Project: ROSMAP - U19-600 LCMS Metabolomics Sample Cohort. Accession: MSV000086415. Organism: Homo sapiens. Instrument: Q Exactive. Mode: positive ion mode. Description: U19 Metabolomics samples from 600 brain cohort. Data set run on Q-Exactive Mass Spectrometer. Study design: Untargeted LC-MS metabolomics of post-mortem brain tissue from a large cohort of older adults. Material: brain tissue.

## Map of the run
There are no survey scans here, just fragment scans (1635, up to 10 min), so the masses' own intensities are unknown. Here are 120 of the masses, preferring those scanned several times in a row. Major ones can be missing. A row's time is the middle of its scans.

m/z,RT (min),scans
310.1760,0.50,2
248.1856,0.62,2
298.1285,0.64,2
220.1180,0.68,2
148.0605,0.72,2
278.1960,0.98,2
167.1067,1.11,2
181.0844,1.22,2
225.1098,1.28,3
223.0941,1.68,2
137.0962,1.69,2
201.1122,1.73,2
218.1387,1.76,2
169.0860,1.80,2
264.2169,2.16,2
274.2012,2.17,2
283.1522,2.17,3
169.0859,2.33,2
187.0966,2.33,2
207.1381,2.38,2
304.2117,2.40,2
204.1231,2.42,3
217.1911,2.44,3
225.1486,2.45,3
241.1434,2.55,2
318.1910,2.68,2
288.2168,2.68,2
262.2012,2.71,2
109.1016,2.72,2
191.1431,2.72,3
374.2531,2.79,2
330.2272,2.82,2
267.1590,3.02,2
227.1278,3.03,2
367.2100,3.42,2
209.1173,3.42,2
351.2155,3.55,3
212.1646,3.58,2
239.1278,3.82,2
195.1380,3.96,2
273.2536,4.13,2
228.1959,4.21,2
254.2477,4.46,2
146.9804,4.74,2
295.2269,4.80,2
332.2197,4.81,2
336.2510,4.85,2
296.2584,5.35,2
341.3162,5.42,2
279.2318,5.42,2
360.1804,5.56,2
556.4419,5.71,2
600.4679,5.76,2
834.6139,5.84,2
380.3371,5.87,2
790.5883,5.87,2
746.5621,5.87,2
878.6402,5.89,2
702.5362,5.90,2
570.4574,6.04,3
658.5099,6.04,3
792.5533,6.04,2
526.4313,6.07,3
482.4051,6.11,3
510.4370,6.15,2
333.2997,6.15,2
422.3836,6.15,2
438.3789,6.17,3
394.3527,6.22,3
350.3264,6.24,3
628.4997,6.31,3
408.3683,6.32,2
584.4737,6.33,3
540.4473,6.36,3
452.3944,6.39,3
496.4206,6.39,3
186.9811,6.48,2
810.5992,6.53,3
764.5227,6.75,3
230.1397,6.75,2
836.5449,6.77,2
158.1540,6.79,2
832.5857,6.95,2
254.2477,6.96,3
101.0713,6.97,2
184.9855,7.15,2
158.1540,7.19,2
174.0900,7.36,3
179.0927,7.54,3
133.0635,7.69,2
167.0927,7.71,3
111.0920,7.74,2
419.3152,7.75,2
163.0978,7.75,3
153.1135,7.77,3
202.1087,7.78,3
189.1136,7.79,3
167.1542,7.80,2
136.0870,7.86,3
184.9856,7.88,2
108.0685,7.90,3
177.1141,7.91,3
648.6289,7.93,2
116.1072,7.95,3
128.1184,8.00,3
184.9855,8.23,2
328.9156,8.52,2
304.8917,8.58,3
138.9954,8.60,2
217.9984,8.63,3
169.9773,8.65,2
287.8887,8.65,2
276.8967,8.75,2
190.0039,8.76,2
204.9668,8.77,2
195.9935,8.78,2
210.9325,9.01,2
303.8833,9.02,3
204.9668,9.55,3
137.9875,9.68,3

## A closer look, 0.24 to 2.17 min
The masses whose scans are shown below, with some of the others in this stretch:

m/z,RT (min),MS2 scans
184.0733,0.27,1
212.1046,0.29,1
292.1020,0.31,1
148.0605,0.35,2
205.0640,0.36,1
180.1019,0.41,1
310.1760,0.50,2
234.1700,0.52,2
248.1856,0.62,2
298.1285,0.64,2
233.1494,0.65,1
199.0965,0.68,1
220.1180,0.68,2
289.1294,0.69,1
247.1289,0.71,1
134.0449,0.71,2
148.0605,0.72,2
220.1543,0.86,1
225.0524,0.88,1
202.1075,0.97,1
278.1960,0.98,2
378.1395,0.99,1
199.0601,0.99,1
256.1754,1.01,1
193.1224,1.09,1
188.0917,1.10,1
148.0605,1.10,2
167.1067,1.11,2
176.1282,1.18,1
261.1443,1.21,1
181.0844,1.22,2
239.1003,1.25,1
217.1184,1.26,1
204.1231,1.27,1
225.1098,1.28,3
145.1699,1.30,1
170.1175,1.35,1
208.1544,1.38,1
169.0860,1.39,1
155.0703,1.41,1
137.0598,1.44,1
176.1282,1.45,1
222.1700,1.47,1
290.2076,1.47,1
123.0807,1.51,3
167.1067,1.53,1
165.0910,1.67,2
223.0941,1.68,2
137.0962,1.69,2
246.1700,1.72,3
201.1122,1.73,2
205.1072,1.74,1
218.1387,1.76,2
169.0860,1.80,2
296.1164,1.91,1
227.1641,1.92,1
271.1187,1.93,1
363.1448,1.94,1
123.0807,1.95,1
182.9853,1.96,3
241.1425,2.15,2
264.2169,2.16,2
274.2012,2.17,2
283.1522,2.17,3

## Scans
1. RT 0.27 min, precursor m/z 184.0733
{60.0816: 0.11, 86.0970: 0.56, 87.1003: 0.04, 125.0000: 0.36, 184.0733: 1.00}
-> The ion is C5H15NO4P+.
Assigned peaks:
  m/z 184.0733 precursor
  m/z 125.0000 C2H6O4P+
  m/z 86.0970 C5H12N+
  m/z 60.0816 C3H10N+

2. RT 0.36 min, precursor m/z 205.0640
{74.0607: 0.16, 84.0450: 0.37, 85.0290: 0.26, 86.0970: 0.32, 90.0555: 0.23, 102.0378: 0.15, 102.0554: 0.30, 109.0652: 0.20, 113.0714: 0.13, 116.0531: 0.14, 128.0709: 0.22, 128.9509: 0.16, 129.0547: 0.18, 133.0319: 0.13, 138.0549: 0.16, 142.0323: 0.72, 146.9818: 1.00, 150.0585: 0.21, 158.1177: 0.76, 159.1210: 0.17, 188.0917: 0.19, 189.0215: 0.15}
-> Best ion formula, uncertain: C7H13N2O3S+. Another ion of the same compound would help confirm this.
Assigned peaks:
  m/z 150.0585 C5H12NO2S+
  m/z 142.0323 C6H8NOS+
  m/z 138.0549 C7H8NO2+
  m/z 133.0319 C5H9O2S+
  m/z 129.0547 C6H9O3+
  m/z 128.0709 C6H10NO2+
  m/z 116.0531 C5H10NS+
  m/z 113.0714 C5H9N2O+
  m/z 109.0652 C7H9O+
  m/z 102.0554 C4H8NO2+
  m/z 102.0378 C4H8NS+
  m/z 90.0555 C3H8NO2+
  m/z 86.0970 C5H12N+
  m/z 85.0290 C4H5O2+
  m/z 84.0450 C4H6NO+
  m/z 74.0607 C3H8NO+

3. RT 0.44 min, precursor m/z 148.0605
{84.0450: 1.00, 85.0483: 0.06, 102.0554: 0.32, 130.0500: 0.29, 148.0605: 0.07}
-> C5H9NO4, seen as [M+H]+. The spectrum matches glutamic acid, NC(CCC(=O)O)C(=O)O (MSI level 2).
Assigned peaks:
  m/z 148.0605 precursor
  m/z 130.0500 C5H8NO3+
  m/z 102.0554 C4H8NO2+
  m/z 84.0450 C4H6NO+

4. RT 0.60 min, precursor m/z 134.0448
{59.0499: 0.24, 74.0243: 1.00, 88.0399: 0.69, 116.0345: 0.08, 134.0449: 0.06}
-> [M+H]+ of C4H7NO4: Aspartic acid, NC(CC(=O)O)C(=O)O.
Ranked candidates for C4H7NO4 [M+H]+:
  Aspartic acid, NC(CC(=O)O)C(=O)O 0.92
  none of these 0.08
Assigned peaks:
  m/z 134.0449 precursor
  m/z 116.0345 C4H6NO3+
  m/z 88.0399 C3H6NO2+
  m/z 74.0243 C2H4NO2+
  m/z 59.0499 C3H7O+

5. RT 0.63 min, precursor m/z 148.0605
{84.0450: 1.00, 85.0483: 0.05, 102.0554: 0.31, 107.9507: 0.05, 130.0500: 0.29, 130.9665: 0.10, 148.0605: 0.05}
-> C5H9NO4, seen as [M+H]+. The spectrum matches glutamic acid, NC(CCC(=O)O)C(=O)O (MSI level 2).
Assigned peaks:
  m/z 148.0605 precursor
  m/z 130.0500 C5H8NO3+
  m/z 102.0554 C4H8NO2+
  m/z 84.0450 C4H6NO+

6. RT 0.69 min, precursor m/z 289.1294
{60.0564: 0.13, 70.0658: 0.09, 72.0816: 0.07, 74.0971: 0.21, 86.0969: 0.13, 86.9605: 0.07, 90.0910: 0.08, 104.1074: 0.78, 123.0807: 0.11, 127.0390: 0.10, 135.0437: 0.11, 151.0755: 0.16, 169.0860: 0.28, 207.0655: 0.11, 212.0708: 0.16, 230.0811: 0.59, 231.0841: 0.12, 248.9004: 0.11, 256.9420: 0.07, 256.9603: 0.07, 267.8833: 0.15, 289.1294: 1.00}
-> Ranked ion formulas (unconfirmed): C14H17N4O3+, score 0.69. The first would be C14H16N4O3 as [M+H]+. Under C14H17N4O3+: assigned product ions: 230.0811 C13H12NO3+, 212.0708 C13H10NO2+, 169.0860 C9H13O3+, 151.0755 C9H11O2+, 135.0437 C8H7O2+, 127.0390 C6H7O3+, 123.0807 C8H11O+, 90.0910 C4H12NO+, 86.0969 C5H12N+, 74.0971 C4H12N+, 72.0816 C4H10N+, 70.0658 C4H8N+.

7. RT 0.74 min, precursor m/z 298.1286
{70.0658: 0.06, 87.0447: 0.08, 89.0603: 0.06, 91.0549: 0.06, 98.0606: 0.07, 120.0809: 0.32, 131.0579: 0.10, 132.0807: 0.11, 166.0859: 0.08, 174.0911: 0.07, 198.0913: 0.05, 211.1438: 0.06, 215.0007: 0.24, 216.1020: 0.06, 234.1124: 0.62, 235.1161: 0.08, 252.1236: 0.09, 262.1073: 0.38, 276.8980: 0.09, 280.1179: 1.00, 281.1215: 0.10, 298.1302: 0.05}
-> Likely formula C14H19NO6 ([M+H]+, ion C14H20NO6+).
Ranked candidates for C14H19NO6 [M+H]+:
  O=C(O)C(Cc1ccccc1)NCC1(O)OCC(O)C1O 0.24
  O=C(O)C(Cc1ccccc1)NCC(=O)C(O)C(O)CO 0.19
  none of these 0.57
Assigned peaks:
  m/z 298.1302 precursor
  m/z 280.1179 C14H18NO5+
  m/z 262.1073 C14H16NO4+
  m/z 252.1236 C13H18NO4+
  m/z 234.1124 C13H16NO3+
  m/z 216.1020 C13H14NO2+
  m/z 198.0913 C13H12NO+
  m/z 174.0911 C11H12NO+
  m/z 166.0859 C9H12NO2+
  m/z 132.0807 C9H10N+
  m/z 120.0809 C8H10N+
  m/z 98.0606 C5H8NO+
  m/z 91.0549 C7H7+
  m/z 89.0603 C4H9O2+
  m/z 87.0447 C4H7O2+
  m/z 70.0658 C4H8N+

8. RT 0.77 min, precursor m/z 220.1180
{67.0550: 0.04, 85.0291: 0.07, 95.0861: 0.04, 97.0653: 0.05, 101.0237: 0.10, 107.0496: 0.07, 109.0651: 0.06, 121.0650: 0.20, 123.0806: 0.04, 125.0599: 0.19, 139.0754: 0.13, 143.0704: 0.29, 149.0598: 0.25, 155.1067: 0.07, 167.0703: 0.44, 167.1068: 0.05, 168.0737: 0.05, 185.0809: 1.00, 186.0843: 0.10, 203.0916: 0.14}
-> Likely formula C9H14O5 ([M+NH4]+, ion C9H18NO5+).
Ranked candidates for C9H14O5 [M+NH4]+:
  3-hydroxy-4-(6-oxooxan-2-yl)butanoic acid, O=C(O)CC(O)CC1CCCC(=O)O1 0.04
  4-oxononanedioic acid, O=C(O)CCCCC(=O)CCC(=O)O 0.04
  O=C(O)CCC1CCC(CC(=O)O)O1 (in silico) 0.03
  none of these 0.89
Assigned peaks:
  m/z 203.0916 C9H15O5+
  m/z 185.0809 C9H13O4+
  m/z 167.0703 C9H11O3+
  m/z 149.0598 C9H9O2+
  m/z 143.0704 C7H11O3+
  m/z 139.0754 C8H11O2+
  m/z 125.0599 C7H9O2+
  m/z 123.0806 C8H11O+
  m/z 121.0650 C8H9O+
  m/z 109.0651 C7H9O+
  m/z 107.0496 C7H7O+
  m/z 101.0237 C4H5O3+
  m/z 97.0653 C6H9O+
  m/z 95.0861 C7H11+
  m/z 85.0291 C4H5O2+
  m/z 67.0550 C5H7+

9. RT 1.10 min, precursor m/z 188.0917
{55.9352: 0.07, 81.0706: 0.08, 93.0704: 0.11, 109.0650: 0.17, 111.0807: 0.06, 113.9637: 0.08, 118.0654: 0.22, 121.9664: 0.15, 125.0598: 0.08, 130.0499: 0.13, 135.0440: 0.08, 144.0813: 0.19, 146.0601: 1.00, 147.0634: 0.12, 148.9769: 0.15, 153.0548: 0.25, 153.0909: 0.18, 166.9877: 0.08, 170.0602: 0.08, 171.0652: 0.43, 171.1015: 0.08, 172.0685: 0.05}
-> Best ion formula, uncertain: C8H14NO4+. Some main peaks are unassigned, so the spectrum may be mixed.

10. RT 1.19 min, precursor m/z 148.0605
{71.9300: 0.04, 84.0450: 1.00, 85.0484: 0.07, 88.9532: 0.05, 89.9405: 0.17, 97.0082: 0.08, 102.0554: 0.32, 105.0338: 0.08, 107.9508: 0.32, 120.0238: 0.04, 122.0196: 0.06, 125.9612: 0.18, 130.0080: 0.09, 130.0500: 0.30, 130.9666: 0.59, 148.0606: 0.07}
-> [M+H]+ of C5H9NO4: glutamic acid, NC(CCC(=O)O)C(=O)O.
Ranked candidates for C5H9NO4 [M+H]+:
  glutamic acid, NC(CCC(=O)O)C(=O)O 0.94
  none of these 0.06
Assigned peaks:
  m/z 148.0606 precursor
  m/z 130.0500 C5H8NO3+
  m/z 102.0554 C4H8NO2+
  m/z 84.0450 C4H6NO+

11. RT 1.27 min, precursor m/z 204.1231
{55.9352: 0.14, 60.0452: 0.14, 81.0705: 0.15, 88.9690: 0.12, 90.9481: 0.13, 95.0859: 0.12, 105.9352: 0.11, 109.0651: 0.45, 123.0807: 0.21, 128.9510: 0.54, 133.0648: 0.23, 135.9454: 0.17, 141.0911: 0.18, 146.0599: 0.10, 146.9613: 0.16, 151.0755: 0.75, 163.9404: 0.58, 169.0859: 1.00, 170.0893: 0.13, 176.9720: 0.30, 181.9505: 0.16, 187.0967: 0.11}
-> Likely formula C9H14O4 ([M+NH4]+, ion C9H18NO4+).
Assigned peaks:
  m/z 187.0967 C9H15O4+
  m/z 169.0859 C9H13O3+
  m/z 151.0755 C9H11O2+
  m/z 141.0911 C8H13O2+
  m/z 133.0648 C9H9O+
  m/z 123.0807 C8H11O+
  m/z 109.0651 C7H9O+
  m/z 95.0859 C7H11+
  m/z 81.0705 C6H9+

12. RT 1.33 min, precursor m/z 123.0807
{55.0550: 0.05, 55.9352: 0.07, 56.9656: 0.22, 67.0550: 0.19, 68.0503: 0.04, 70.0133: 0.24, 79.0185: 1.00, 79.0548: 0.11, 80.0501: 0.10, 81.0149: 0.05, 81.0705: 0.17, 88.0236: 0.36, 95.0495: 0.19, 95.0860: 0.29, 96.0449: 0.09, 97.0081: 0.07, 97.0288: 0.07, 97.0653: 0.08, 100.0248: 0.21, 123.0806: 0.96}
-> Likely formula C8H10O ([M+H]+, ion C8H11O+).
Assigned peaks:
  m/z 123.0806 precursor
  m/z 97.0653 C6H9O+
  m/z 95.0860 C7H11+
  m/z 95.0495 C6H7O+
  m/z 81.0705 C6H9+
  m/z 79.0548 C6H7+
  m/z 79.0185 C5H3O+
  m/z 67.0550 C5H7+
  m/z 55.0550 C4H7+

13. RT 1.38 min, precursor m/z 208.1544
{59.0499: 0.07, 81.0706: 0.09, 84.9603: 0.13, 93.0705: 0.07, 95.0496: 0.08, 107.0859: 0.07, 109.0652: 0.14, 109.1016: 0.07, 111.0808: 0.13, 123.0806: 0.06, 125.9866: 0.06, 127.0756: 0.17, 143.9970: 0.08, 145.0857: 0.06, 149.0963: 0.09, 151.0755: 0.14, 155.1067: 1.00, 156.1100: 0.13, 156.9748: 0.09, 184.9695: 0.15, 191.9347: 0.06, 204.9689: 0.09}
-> Best ion formula, uncertain: C9H22NO4+.
Assigned peaks:
  m/z 155.1067 C9H15O2+
  m/z 145.0857 C7H13O3+
  m/z 127.0756 C7H11O2+
  m/z 123.0806 C8H11O+
  m/z 111.0808 C7H11O+
  m/z 109.1016 C8H13+
  m/z 109.0652 C7H9O+
  m/z 107.0859 C8H11+
  m/z 95.0496 C6H7O+
  m/z 93.0705 C7H9+
  m/z 81.0706 C6H9+
  m/z 59.0499 C3H7O+

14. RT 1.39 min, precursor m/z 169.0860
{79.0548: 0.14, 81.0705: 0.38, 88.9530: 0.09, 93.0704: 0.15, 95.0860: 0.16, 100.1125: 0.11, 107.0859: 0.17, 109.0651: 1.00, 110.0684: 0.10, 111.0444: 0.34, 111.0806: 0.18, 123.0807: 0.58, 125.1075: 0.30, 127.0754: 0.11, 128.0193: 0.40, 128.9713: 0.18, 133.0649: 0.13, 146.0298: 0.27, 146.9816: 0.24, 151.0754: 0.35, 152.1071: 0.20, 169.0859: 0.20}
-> Likely formula C9H12O3 ([M+H]+, ion C9H13O3+).
Ranked candidates for C9H12O3 [M+H]+:
  3,5-dimethyl-5-(2-oxopropyl)furan-2-one, CC(=O)CC1(C)C=C(C)C(=O)O1 0.10
  3-methyl-2-(3-oxobutyl)-2H-furan-5-one, CC(=O)CCC1OC(=O)C=C1C 0.09
  CC(=O)CCC1=C(C)COC1=O (in silico) 0.06
  none of these 0.75
Assigned peaks:
  m/z 169.0859 precursor
  m/z 151.0754 C9H11O2+
  m/z 133.0649 C9H9O+
  m/z 127.0754 C7H11O2+
  m/z 123.0807 C8H11O+
  m/z 111.0806 C7H11O+
  m/z 111.0444 C6H7O2+
  m/z 109.0651 C7H9O+
  m/z 107.0859 C8H11+
  m/z 95.0860 C7H11+
  m/z 93.0704 C7H9+
  m/z 81.0705 C6H9+
  m/z 79.0548 C6H7+

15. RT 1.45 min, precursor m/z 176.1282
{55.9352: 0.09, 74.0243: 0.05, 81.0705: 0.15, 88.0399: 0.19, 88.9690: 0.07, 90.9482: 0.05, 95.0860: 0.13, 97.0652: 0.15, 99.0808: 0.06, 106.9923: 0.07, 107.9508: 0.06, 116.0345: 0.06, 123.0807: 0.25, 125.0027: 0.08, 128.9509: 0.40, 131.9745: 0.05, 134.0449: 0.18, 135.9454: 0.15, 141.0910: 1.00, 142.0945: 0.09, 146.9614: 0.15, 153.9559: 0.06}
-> Likely formula C8H14O3 ([M+NH4]+, ion C8H18NO3+).
Assigned peaks:
  m/z 141.0910 C8H13O2+
  m/z 123.0807 C8H11O+
  m/z 99.0808 C6H11O+
  m/z 97.0652 C6H9O+
  m/z 95.0860 C7H11+
  m/z 81.0705 C6H9+

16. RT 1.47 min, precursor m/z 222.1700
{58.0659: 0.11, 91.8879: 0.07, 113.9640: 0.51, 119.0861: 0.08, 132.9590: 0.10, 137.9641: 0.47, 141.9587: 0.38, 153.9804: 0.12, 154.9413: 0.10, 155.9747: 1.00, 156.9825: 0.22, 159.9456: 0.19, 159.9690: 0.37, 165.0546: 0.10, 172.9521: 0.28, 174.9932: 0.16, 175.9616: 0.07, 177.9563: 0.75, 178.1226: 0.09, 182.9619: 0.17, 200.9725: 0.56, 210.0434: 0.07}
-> Best ion formula, uncertain: C10H24NO4+. Another ion of the same compound would help confirm this. Some main peaks are unassigned, so the spectrum may be mixed.

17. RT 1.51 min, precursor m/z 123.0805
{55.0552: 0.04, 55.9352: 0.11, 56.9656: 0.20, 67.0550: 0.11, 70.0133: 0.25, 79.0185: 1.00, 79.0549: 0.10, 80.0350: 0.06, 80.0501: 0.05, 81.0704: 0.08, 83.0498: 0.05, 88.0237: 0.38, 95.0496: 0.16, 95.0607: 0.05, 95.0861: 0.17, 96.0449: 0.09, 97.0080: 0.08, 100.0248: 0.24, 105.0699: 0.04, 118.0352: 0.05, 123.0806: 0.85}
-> Likely formula C8H10O ([M+H]+, ion C8H11O+).
Assigned peaks:
  m/z 123.0806 precursor
  m/z 105.0699 C8H9+
  m/z 95.0861 C7H11+
  m/z 95.0496 C6H7O+
  m/z 83.0498 C5H7O+
  m/z 81.0704 C6H9+
  m/z 79.0549 C6H7+
  m/z 79.0185 C5H3O+
  m/z 67.0550 C5H7+
  m/z 55.0552 C4H7+

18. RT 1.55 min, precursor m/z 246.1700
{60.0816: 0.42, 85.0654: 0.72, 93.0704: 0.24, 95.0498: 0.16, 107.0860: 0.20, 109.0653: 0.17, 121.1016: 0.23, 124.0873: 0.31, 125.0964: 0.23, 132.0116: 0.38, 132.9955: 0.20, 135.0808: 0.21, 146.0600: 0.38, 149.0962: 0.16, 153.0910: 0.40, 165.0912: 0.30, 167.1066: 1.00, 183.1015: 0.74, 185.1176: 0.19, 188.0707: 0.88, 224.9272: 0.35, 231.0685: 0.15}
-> The ion is C12H24NO4+.
Assigned peaks:
  m/z 185.1176 C10H17O3+
  m/z 183.1015 C10H15O3+
  m/z 167.1066 C10H15O2+
  m/z 165.0912 C10H13O2+
  m/z 153.0910 C9H13O2+
  m/z 149.0962 C10H13O+
  m/z 135.0808 C9H11O+
  m/z 125.0964 C8H13O+
  m/z 121.1016 C9H13+
  m/z 109.0653 C7H9O+
  m/z 107.0860 C8H11+
  m/z 95.0498 C6H7O+
  m/z 93.0704 C7H9+
  m/z 85.0654 C5H9O+

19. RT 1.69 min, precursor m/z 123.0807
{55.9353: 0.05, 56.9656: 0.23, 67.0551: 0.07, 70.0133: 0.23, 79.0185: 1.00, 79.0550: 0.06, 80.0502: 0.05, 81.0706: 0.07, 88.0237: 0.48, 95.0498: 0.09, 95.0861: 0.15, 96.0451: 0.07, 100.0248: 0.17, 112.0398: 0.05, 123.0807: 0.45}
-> Likely formula C8H10O ([M+H]+, ion C8H11O+).
Assigned peaks:
  m/z 123.0807 precursor
  m/z 95.0861 C7H11+
  m/z 95.0498 C6H7O+
  m/z 81.0706 C6H9+
  m/z 79.0550 C6H7+
  m/z 79.0185 C5H3O+
  m/z 67.0551 C5H7+

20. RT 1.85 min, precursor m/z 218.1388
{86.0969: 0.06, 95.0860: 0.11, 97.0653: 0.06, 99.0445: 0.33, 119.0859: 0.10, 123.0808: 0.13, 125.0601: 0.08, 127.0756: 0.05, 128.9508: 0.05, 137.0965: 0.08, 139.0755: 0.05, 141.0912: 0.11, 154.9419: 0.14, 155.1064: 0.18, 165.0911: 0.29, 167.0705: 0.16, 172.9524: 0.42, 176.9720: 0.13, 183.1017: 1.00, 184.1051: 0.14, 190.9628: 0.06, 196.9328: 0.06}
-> Likely formula C10H16O4 ([M+NH4]+, ion C10H20NO4+).
Ranked candidates for C10H16O4 [M+NH4]+:
  6,9-dioxo-decanoic acid, CC(=O)CCC(=O)CCCCC(=O)O 0.29
  none of these 0.71
Assigned peaks:
  m/z 183.1017 C10H15O3+
  m/z 165.0911 C10H13O2+
  m/z 155.1064 C9H15O2+
  m/z 141.0912 C8H13O2+
  m/z 139.0755 C8H11O2+
  m/z 137.0965 C9H13O+
  m/z 127.0756 C7H11O2+
  m/z 125.0601 C7H9O2+
  m/z 123.0808 C8H11O+
  m/z 119.0859 C9H11+
  m/z 99.0445 C5H7O2+
  m/z 97.0653 C6H9O+
  m/z 95.0860 C7H11+

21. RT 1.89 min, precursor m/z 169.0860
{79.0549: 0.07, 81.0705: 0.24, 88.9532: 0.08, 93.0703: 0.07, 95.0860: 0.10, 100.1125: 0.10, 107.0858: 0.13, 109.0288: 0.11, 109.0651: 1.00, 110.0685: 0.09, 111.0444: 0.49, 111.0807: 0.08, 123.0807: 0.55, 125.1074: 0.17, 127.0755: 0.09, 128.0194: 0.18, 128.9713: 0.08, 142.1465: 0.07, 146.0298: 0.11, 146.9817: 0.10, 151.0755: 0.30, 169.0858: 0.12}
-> Likely formula C9H12O3 ([M+H]+, ion C9H13O3+).
Assigned peaks:
  m/z 169.0858 precursor
  m/z 151.0755 C9H11O2+
  m/z 127.0755 C7H11O2+
  m/z 123.0807 C8H11O+
  m/z 111.0807 C7H11O+
  m/z 111.0444 C6H7O2+
  m/z 109.0651 C7H9O+
  m/z 109.0288 C6H5O2+
  m/z 107.0858 C8H11+
  m/z 95.0860 C7H11+
  m/z 93.0703 C7H9+
  m/z 81.0705 C6H9+
  m/z 79.0549 C6H7+

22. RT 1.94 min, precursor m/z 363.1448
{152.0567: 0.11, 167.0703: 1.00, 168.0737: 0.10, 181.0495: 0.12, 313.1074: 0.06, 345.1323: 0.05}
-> Ranked ion formulas (unconfirmed): C19H23O7+, score 0.43.

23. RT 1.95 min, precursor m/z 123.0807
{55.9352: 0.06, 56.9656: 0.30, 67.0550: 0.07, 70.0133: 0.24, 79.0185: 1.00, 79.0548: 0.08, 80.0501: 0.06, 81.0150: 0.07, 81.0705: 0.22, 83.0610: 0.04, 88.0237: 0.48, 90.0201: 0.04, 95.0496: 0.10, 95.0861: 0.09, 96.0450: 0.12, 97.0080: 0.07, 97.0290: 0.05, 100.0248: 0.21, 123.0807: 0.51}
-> Likely formula C8H10O ([M+H]+, ion C8H11O+).

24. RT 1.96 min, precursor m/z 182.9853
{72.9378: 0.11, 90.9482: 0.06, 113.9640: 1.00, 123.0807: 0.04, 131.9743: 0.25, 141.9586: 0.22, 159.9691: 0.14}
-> Reads as inorganic or metal-containing ion.

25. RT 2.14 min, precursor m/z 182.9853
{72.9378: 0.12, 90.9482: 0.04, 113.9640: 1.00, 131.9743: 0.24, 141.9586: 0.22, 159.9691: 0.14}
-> Reads as inorganic or metal-containing ion.

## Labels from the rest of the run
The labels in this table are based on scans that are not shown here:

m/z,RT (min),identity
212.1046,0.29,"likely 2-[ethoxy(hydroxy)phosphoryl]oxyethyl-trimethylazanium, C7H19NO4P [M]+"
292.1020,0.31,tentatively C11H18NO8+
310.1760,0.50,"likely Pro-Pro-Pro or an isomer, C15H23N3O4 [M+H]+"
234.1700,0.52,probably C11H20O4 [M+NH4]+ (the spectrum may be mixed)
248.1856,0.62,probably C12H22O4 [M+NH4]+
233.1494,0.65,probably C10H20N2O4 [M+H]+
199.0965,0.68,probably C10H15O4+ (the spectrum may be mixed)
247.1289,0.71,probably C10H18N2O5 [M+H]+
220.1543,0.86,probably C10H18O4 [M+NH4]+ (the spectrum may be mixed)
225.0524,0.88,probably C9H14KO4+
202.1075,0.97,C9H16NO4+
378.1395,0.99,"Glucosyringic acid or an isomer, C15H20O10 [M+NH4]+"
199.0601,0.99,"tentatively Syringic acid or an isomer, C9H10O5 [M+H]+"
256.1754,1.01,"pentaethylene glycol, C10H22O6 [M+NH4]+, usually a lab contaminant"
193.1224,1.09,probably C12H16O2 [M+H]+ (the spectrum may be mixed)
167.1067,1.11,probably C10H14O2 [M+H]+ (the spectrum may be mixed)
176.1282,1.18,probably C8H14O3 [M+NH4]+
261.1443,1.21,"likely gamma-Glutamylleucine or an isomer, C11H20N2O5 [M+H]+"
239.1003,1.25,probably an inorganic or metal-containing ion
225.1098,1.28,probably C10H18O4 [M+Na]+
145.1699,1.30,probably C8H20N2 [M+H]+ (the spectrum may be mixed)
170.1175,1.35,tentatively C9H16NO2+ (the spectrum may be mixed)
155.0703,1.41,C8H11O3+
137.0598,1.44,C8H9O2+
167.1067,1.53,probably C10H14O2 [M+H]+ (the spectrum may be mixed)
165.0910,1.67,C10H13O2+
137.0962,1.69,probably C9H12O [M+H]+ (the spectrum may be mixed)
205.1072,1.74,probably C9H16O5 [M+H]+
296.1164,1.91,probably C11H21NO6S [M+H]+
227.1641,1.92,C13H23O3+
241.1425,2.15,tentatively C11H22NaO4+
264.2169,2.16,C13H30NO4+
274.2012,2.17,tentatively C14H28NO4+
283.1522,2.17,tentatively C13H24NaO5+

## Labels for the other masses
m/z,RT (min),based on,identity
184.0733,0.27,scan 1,C5H15NO4P+
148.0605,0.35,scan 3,"putatively glutamic acid, C5H9NO4 [M+H]+"
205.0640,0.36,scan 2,tentatively C7H13N2O3S+
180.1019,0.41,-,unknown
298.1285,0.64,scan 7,probably C14H19NO6 [M+H]+
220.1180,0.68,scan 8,probably C9H14O5 [M+NH4]+
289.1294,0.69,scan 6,unknown
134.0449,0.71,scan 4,"Aspartic acid, C4H7NO4 [M+H]+"
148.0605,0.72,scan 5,"putatively glutamic acid, C5H9NO4 [M+H]+"
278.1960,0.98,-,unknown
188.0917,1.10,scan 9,tentatively C8H14NO4+ (the spectrum may be mixed)
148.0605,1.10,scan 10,"glutamic acid, C5H9NO4 [M+H]+"
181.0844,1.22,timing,probably [M+Na]+ of the molecule that gives 176.1282 (C8H14O3)
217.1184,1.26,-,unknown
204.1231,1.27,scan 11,probably C9H14O4 [M+NH4]+
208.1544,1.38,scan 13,tentatively C9H22NO4+
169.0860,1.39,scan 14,probably C9H12O3 [M+H]+
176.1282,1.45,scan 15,probably C8H14O3 [M+NH4]+
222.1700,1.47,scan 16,tentatively C10H24NO4+ (the spectrum may be mixed)
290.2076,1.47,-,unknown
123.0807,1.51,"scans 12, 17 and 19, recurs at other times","probably C8H10O [M+H]+ (perhaps background, or a peak's tail)"
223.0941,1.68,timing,probably [M+Na]+ of the molecule that gives 218.1387 (C10H16O4)
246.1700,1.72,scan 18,C12H24NO4+
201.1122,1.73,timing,probably [M+H]+ of the molecule that gives 218.1387 (C10H16O4)
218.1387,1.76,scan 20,probably C10H16O4 [M+NH4]+
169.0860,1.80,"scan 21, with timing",probably [M+H-2H2O]+ of the molecule that gives 205.1072 (C9H16O5)
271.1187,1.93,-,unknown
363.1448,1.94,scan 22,unknown
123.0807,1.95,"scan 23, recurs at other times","probably C8H10O [M+H]+ (perhaps background, or a peak's tail)"
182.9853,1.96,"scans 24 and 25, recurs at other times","probably an inorganic or metal-containing ion (perhaps background, or a peak's tail)"

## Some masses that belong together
- At 1.18 min, 2 masses probably come from one molecule, C8H14O3: 176.1282 [M+NH4]+ and 181.0844 [M+Na]+.
- At 1.74 min, 2 masses probably come from one molecule, C9H16O5: 205.1072 [M+H]+ and 169.0860 [M+H-2H2O]+.
- At 1.76 min, 3 masses probably come from one molecule, C10H16O4: 218.1387 [M+NH4]+, 201.1122 [M+H]+ and 223.0941 [M+Na]+.